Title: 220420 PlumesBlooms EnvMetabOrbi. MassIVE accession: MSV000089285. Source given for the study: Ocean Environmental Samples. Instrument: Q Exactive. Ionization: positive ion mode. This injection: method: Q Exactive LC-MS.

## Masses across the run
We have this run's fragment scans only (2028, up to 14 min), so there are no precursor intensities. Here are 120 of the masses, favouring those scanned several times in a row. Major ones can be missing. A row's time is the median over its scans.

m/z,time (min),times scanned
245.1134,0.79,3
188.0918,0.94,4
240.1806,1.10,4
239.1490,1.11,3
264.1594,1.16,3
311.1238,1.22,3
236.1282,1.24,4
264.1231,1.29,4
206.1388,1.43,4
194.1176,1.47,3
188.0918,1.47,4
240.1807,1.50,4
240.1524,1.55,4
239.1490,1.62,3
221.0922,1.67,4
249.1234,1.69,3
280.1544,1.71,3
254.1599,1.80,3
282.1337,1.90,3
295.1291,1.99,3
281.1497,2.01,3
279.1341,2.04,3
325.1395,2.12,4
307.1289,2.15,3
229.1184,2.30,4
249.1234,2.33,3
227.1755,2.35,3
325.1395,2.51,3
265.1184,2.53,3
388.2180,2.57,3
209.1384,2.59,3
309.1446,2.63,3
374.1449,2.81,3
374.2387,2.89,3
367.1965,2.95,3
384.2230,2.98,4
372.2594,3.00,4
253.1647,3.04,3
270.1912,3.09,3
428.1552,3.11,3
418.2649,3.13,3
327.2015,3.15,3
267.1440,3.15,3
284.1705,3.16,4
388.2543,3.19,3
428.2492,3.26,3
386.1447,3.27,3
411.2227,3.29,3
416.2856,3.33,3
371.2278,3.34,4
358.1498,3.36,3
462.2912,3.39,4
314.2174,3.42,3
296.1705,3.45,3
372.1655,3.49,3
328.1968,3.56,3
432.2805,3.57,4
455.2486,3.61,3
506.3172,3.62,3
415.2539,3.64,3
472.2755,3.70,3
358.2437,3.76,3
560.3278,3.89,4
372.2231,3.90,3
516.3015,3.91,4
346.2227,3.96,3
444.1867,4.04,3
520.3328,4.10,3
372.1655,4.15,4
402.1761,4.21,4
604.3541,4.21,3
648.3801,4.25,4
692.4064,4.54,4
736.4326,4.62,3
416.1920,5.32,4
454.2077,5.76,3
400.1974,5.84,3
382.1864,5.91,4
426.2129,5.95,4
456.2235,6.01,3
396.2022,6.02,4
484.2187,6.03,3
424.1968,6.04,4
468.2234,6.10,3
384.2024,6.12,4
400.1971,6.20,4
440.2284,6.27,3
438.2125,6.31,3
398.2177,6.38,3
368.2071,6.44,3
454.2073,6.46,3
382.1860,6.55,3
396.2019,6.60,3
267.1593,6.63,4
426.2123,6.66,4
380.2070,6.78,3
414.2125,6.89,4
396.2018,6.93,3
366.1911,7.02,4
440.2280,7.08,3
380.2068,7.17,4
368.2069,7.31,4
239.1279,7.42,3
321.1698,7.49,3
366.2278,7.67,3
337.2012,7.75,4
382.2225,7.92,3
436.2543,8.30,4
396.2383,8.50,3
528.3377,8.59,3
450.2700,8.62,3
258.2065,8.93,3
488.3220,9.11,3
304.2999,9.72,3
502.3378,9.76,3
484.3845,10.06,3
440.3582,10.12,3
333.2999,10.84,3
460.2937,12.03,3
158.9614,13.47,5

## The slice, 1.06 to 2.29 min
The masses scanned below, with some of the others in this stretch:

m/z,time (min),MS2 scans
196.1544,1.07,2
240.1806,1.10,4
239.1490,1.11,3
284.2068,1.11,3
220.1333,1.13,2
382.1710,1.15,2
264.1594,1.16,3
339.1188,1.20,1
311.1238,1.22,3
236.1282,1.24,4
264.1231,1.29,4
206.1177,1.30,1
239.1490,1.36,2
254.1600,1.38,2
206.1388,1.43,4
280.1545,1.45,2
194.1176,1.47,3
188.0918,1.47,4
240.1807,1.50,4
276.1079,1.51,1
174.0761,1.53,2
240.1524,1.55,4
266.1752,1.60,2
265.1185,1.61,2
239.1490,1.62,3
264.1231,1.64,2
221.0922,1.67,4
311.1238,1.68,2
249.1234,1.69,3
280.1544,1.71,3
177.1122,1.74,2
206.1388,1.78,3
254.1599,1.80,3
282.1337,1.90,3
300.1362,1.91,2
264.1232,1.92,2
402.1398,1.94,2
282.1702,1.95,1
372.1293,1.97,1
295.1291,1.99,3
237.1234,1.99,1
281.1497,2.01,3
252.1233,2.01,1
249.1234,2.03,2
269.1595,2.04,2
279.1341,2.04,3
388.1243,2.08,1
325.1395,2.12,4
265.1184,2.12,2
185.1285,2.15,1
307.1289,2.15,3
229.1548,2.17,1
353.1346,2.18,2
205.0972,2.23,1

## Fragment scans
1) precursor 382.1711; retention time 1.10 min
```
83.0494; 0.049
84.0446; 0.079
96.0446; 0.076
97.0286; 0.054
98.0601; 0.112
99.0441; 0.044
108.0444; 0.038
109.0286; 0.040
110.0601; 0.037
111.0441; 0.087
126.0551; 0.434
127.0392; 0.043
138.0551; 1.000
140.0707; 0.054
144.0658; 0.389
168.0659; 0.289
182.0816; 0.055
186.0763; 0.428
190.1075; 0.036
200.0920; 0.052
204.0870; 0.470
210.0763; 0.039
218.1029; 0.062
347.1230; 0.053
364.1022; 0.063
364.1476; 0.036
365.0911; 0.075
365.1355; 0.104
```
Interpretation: Fragments: 204.0870 C8H14NO5+, 138.0551 C7H8NO2+. C15H28NO10+; most likely C15H27NO10 as [M+H]+. No structure assigned. Likely class: Organooxygen compounds.

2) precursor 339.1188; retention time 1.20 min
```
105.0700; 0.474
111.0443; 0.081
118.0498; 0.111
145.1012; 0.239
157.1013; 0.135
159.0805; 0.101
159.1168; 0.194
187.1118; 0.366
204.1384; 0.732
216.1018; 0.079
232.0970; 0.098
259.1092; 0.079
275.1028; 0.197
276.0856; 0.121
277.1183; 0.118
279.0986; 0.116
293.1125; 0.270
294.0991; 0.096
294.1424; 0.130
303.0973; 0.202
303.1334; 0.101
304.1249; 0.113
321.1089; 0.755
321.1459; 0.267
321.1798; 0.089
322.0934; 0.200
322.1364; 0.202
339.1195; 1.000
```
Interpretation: Fragments: 321.1089 C15H17N2O6+, 204.1384 C13H18NO+, 105.0700 C8H9+. C15H19N2O7+; most likely C15H18N2O7 as [M+H]+. No structure assigned.

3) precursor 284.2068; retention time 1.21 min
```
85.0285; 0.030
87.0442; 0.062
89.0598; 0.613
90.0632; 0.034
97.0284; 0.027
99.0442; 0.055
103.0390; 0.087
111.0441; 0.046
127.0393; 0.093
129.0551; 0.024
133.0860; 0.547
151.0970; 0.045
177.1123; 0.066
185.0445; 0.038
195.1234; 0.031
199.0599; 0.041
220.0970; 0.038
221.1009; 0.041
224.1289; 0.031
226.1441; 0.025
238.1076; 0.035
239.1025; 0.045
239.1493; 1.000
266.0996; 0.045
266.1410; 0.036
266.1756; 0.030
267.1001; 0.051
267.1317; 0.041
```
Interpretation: Assigned product ions: 239.1493 C10H23O6+, 133.0860 C6H13O3+, 89.0598 C4H9O2+. C12H30NO6+; most likely C12H26O6 as [M+NH4]+. No structure assigned. Likely class: Organooxygen compounds.
Ranked candidates for C12H26O6 [M+NH4]+: 3,6,9,12,15-Pentaoxaheptadecan-1-ol, CCOCCOCCOCCOCCOCCO 0.41; other 0.59

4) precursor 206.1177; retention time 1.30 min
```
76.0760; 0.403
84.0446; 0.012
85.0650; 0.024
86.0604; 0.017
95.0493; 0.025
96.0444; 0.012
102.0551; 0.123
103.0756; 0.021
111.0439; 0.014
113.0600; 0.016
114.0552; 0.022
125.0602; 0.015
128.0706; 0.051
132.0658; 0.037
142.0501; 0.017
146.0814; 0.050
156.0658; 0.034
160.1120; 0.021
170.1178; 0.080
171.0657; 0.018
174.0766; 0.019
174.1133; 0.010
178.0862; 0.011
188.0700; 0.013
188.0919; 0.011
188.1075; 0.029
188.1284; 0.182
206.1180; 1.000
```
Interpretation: Composition C12H16NO2+; not identified further.

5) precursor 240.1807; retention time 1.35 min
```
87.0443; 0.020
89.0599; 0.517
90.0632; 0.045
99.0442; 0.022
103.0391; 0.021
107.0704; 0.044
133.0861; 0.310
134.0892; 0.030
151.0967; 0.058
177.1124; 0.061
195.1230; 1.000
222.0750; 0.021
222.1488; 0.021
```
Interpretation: Peaks explained: 195.1230 C8H19O5+, 177.1124 C8H17O4+, 151.0967 C6H15O4+, 107.0704 C4H11O3+, 89.0599 C4H9O2+. C10H26NO5+; most likely C10H22O5 as [M+NH4]+. No structure assigned. Likely class: Organooxygen compounds.
Ranked candidates for C10H22O5 [M+NH4]+: 3,6,9,12-Tetraoxatetradecan-1-ol, CCOCCOCCOCCOCCO 0.43; other 0.57

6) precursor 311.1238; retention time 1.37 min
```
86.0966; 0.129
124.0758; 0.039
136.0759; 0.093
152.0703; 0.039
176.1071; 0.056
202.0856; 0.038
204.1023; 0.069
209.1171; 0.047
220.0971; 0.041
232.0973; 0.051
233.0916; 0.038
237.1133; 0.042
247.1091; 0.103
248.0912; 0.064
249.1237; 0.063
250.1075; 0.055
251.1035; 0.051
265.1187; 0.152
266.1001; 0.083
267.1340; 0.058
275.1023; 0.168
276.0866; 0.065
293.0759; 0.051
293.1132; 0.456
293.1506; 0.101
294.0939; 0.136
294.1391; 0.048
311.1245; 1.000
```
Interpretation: Fragments: 293.1132 C14H17N2O5+, 275.1023 C14H15N2O4+. C14H19N2O6+; most likely C14H18N2O6 as [M+H]+. No structure assigned.

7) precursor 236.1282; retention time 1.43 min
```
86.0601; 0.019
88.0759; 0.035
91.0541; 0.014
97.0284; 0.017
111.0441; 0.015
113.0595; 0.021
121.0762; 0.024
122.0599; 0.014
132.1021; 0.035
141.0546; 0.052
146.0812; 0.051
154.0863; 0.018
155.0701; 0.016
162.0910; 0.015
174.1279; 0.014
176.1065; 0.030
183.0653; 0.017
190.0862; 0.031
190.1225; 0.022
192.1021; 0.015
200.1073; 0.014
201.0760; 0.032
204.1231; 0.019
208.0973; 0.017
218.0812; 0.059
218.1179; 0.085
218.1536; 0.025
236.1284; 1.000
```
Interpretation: Peaks explained: 218.1179 C13H16NO2+, 146.0812 C6H12NO3+, 141.0546 C7H9O3+. Composition C13H18NO3+; not identified further.

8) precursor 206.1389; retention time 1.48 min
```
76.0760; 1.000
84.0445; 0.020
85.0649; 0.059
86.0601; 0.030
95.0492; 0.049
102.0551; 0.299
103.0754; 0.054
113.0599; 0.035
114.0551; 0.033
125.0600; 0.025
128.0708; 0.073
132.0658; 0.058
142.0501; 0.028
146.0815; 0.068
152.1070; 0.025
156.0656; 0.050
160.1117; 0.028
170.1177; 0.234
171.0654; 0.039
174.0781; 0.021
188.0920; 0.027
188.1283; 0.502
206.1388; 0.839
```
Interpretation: Losses: H2O (water) to 188.1283. [M+H]+ of C9H19NO4. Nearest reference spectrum Dexpanthenol, CC(C)(CO)C(O)C(=O)NCCCO; the fit is partial, so an isomer is as likely. (Fatty Acyls)

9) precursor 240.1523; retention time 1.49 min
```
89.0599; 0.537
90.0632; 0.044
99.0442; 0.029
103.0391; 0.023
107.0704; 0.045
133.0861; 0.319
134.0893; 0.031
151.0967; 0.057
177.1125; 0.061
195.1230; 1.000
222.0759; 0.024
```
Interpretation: [M+H]+ of C10H22O6, probably pentaethylene glycol, OCCOCCOCCOCCOCCO. Likely class: Organooxygen compounds. What was isolated is the M+1 isotope of that ion.

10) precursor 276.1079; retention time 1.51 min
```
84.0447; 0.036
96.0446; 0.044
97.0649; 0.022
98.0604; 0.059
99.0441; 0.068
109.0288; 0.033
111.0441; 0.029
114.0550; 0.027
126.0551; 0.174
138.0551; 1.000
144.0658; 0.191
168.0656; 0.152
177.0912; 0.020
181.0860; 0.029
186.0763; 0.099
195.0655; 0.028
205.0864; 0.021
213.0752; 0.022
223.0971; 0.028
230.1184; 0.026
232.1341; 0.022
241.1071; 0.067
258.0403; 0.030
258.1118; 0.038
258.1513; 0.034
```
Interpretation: Assigned ions: 144.0658 C6H10NO3+, 138.0551 C7H8NO2+. Composition C11H18NO7+; not identified further. Likely class: Organooxygen compounds.

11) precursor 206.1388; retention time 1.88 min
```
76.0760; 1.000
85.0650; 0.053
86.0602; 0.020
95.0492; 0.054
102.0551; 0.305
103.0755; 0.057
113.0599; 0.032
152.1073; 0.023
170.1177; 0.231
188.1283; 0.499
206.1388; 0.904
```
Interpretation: Fragments: 188.1283 C9H18NO3+, 170.1177 C9H16NO2+, 102.0551 C4H8NO2+, 76.0760 C3H10NO+. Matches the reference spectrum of Dexpanthenol. Formula C9H19NO4, ion [M+H]+, structure CC(C)(CO)C(O)C(=O)NCCCO.

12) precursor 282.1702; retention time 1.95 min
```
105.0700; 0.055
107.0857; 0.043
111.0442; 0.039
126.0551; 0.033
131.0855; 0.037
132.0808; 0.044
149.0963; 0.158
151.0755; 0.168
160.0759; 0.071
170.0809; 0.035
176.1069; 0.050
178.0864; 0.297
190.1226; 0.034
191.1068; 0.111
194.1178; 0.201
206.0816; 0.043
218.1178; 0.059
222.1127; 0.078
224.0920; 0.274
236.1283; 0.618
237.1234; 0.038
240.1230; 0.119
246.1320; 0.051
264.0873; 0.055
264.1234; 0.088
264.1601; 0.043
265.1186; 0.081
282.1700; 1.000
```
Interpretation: Peaks explained: 236.1283 C13H18NO3+, 224.0920 C11H14NO4+, 194.1178 C11H16NO2+, 178.0864 C10H12NO2+, 151.0755 C9H11O2+, 149.0963 C10H13O+. Composition C15H24NO4+; not identified further.

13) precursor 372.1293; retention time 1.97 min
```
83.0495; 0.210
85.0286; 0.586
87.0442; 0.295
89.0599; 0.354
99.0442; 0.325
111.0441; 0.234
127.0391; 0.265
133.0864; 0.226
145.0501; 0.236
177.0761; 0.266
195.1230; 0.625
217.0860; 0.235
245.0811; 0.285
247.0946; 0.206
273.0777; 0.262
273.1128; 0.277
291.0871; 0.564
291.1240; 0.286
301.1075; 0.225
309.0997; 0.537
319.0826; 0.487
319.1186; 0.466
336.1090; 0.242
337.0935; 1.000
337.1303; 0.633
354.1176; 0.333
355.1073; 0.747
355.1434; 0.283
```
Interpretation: Peaks explained: 291.0871 C15H15O6+, 89.0599 C4H9O2+, 85.0286 C4H5O2+. Composition C16H22NO9+; not identified further.

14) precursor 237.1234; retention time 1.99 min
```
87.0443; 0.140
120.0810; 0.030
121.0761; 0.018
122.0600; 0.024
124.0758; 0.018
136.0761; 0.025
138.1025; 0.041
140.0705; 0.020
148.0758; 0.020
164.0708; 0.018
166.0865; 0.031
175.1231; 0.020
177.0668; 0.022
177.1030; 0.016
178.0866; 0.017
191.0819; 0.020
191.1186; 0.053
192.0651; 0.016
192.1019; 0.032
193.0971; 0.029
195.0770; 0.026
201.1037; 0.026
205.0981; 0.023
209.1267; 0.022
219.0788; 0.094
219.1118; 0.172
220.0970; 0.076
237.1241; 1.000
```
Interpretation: Fragment formulas: 220.0970 C12H14NO3+, 191.1186 C11H15N2O+, 87.0443 C4H7O2+. Composition C12H17N2O3+; not identified further.

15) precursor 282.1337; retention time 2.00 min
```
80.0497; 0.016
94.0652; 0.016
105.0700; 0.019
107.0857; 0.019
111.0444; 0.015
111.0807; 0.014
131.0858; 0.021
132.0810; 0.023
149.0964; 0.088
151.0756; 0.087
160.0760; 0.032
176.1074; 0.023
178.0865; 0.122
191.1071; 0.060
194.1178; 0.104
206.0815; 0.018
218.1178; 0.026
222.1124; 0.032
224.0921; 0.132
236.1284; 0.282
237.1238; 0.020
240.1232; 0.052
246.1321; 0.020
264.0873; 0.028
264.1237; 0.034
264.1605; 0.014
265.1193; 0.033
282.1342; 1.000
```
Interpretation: Fragment formulas: 236.1284 C13H18NO3+, 224.0921 C11H14NO4+. C14H20NO5+; most likely C14H19NO5 as [M+H]+. No structure assigned. Likely class: Carboxylic acids and derivatives.
Ranked candidates for C14H19NO5 [M+H]+: CC(=O)C=CC=C(C)C1CNC(C(=O)O)C1CC(=O)O (in silico) 0.22; other 0.78

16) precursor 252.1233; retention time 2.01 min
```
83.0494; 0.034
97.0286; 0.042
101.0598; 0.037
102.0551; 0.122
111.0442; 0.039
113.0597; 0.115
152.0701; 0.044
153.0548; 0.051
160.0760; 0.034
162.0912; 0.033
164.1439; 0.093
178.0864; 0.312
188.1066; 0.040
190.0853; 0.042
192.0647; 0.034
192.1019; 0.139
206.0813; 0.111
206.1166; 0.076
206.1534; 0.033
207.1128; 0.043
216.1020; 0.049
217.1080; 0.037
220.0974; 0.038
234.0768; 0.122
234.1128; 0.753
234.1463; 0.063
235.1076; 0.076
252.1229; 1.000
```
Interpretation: Fragment formulas: 234.1128 C13H16NO3+, 192.1019 C11H14NO2+, 178.0864 C10H12NO2+. Composition C13H18NO4+; not identified further.

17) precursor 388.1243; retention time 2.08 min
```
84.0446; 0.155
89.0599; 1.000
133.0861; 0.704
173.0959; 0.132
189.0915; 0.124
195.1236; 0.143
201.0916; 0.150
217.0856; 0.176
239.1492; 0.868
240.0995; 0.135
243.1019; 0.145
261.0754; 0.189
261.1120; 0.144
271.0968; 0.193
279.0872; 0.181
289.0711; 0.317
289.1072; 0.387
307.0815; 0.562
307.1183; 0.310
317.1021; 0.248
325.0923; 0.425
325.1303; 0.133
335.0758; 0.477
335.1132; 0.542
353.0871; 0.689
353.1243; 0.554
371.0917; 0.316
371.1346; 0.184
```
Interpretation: Assigned ions: 353.0871 C16H17O9+, 335.0758 C16H15O8+, 325.0923 C15H17O8+, 307.0815 C15H15O7+, 133.0861 C6H13O3+, 89.0599 C4H9O2+. C16H22NO10+; most likely C16H18O10 as [M+NH4]+. No structure assigned.

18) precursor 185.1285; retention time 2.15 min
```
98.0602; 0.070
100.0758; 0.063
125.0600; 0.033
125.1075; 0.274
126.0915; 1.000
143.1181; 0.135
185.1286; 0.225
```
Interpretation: Assigned ions: 143.1181 C7H15N2O+, 126.0915 C7H12NO+, 125.1075 C7H13N2+, 98.0602 C5H8NO+. Composition C9H17N2O2+; not identified further.

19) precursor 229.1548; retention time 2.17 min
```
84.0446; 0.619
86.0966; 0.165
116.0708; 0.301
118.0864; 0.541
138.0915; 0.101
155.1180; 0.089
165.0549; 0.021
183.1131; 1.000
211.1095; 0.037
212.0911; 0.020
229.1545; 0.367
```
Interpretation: Fragments: 183.1131 C9H15N2O2+, 84.0446 C4H6NO+. Tentative composition C11H21N2O3+. Likely class: Carboxylic acids and derivatives.

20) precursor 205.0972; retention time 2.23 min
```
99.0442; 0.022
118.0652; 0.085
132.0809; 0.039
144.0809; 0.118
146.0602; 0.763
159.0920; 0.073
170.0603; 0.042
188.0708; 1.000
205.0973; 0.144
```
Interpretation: Assigned ions: 188.0708 C11H10NO2+, 146.0602 C9H8NO+, 144.0809 C10H10N+, 118.0652 C8H8N+. [M+H]+, C11H12N2O2, NC(Cc1c[nH]c2ccccc12)C(=O)O, Tryptophan [level 2] Could also be O=C(O)CNCc1c[nH]c2ccccc12. (Indoles and derivatives)

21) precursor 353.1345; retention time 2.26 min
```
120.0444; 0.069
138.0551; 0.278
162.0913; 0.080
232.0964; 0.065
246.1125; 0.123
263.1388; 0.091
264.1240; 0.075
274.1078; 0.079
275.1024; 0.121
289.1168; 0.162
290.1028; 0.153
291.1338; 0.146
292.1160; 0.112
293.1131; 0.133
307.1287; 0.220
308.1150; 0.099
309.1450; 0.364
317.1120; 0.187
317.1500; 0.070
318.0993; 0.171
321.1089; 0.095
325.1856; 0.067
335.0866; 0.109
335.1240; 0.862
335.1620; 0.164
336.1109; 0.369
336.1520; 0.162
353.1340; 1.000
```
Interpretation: Assigned product ions: 335.1240 C16H19N2O6+, 309.1450 C15H21N2O5+, 138.0551 C7H8NO2+. Composition C16H21N2O7+; not identified further.

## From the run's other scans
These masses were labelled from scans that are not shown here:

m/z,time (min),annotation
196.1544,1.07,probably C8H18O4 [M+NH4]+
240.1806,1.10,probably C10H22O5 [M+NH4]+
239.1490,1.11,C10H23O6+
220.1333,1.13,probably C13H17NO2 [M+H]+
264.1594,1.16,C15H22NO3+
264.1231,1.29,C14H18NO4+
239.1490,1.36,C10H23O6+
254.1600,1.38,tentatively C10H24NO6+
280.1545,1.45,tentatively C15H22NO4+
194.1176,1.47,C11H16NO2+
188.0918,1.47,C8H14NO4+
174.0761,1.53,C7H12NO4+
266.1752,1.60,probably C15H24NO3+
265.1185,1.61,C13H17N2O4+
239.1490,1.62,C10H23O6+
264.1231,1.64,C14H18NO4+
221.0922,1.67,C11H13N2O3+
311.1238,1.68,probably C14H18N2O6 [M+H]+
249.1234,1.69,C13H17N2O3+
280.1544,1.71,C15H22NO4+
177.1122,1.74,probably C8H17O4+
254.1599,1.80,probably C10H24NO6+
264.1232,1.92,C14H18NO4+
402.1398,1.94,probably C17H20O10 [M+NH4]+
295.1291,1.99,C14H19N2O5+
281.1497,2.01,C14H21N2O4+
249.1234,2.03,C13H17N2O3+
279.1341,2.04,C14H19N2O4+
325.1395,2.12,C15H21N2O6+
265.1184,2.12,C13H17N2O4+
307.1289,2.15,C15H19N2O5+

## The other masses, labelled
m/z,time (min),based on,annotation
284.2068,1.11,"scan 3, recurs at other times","probably C12H26O6 [M+NH4]+ (perhaps background, or a peak's tail)"
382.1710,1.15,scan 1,probably C15H27NO10 [M+H]+
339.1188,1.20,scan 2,probably C15H18N2O7 [M+H]+
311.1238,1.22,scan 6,probably C14H18N2O6 [M+H]+
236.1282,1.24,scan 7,C13H18NO3+
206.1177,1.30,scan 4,C12H16NO2+
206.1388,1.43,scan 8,"tentatively Dexpanthenol or an isomer, C9H19NO4 [M+H]+"
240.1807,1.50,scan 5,probably C10H22O5 [M+NH4]+
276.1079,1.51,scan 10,C11H18NO7+
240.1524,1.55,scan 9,perhaps an isotope peak of C10H23O6+
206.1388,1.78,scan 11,"putatively Dexpanthenol, C9H19NO4 [M+H]+"
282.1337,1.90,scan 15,probably C14H19NO5 [M+H]+
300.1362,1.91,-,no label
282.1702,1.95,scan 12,C15H24NO4+
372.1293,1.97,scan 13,C16H22NO9+
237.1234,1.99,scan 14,C12H17N2O3+
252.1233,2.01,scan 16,C13H18NO4+
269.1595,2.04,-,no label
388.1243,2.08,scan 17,probably C16H18O10 [M+NH4]+
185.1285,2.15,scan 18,C9H17N2O2+
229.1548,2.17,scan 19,tentatively C11H21N2O3+
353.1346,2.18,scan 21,C16H21N2O7+
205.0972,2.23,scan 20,"putatively Tryptophan or an isomer, C11H12N2O2 [M+H]+"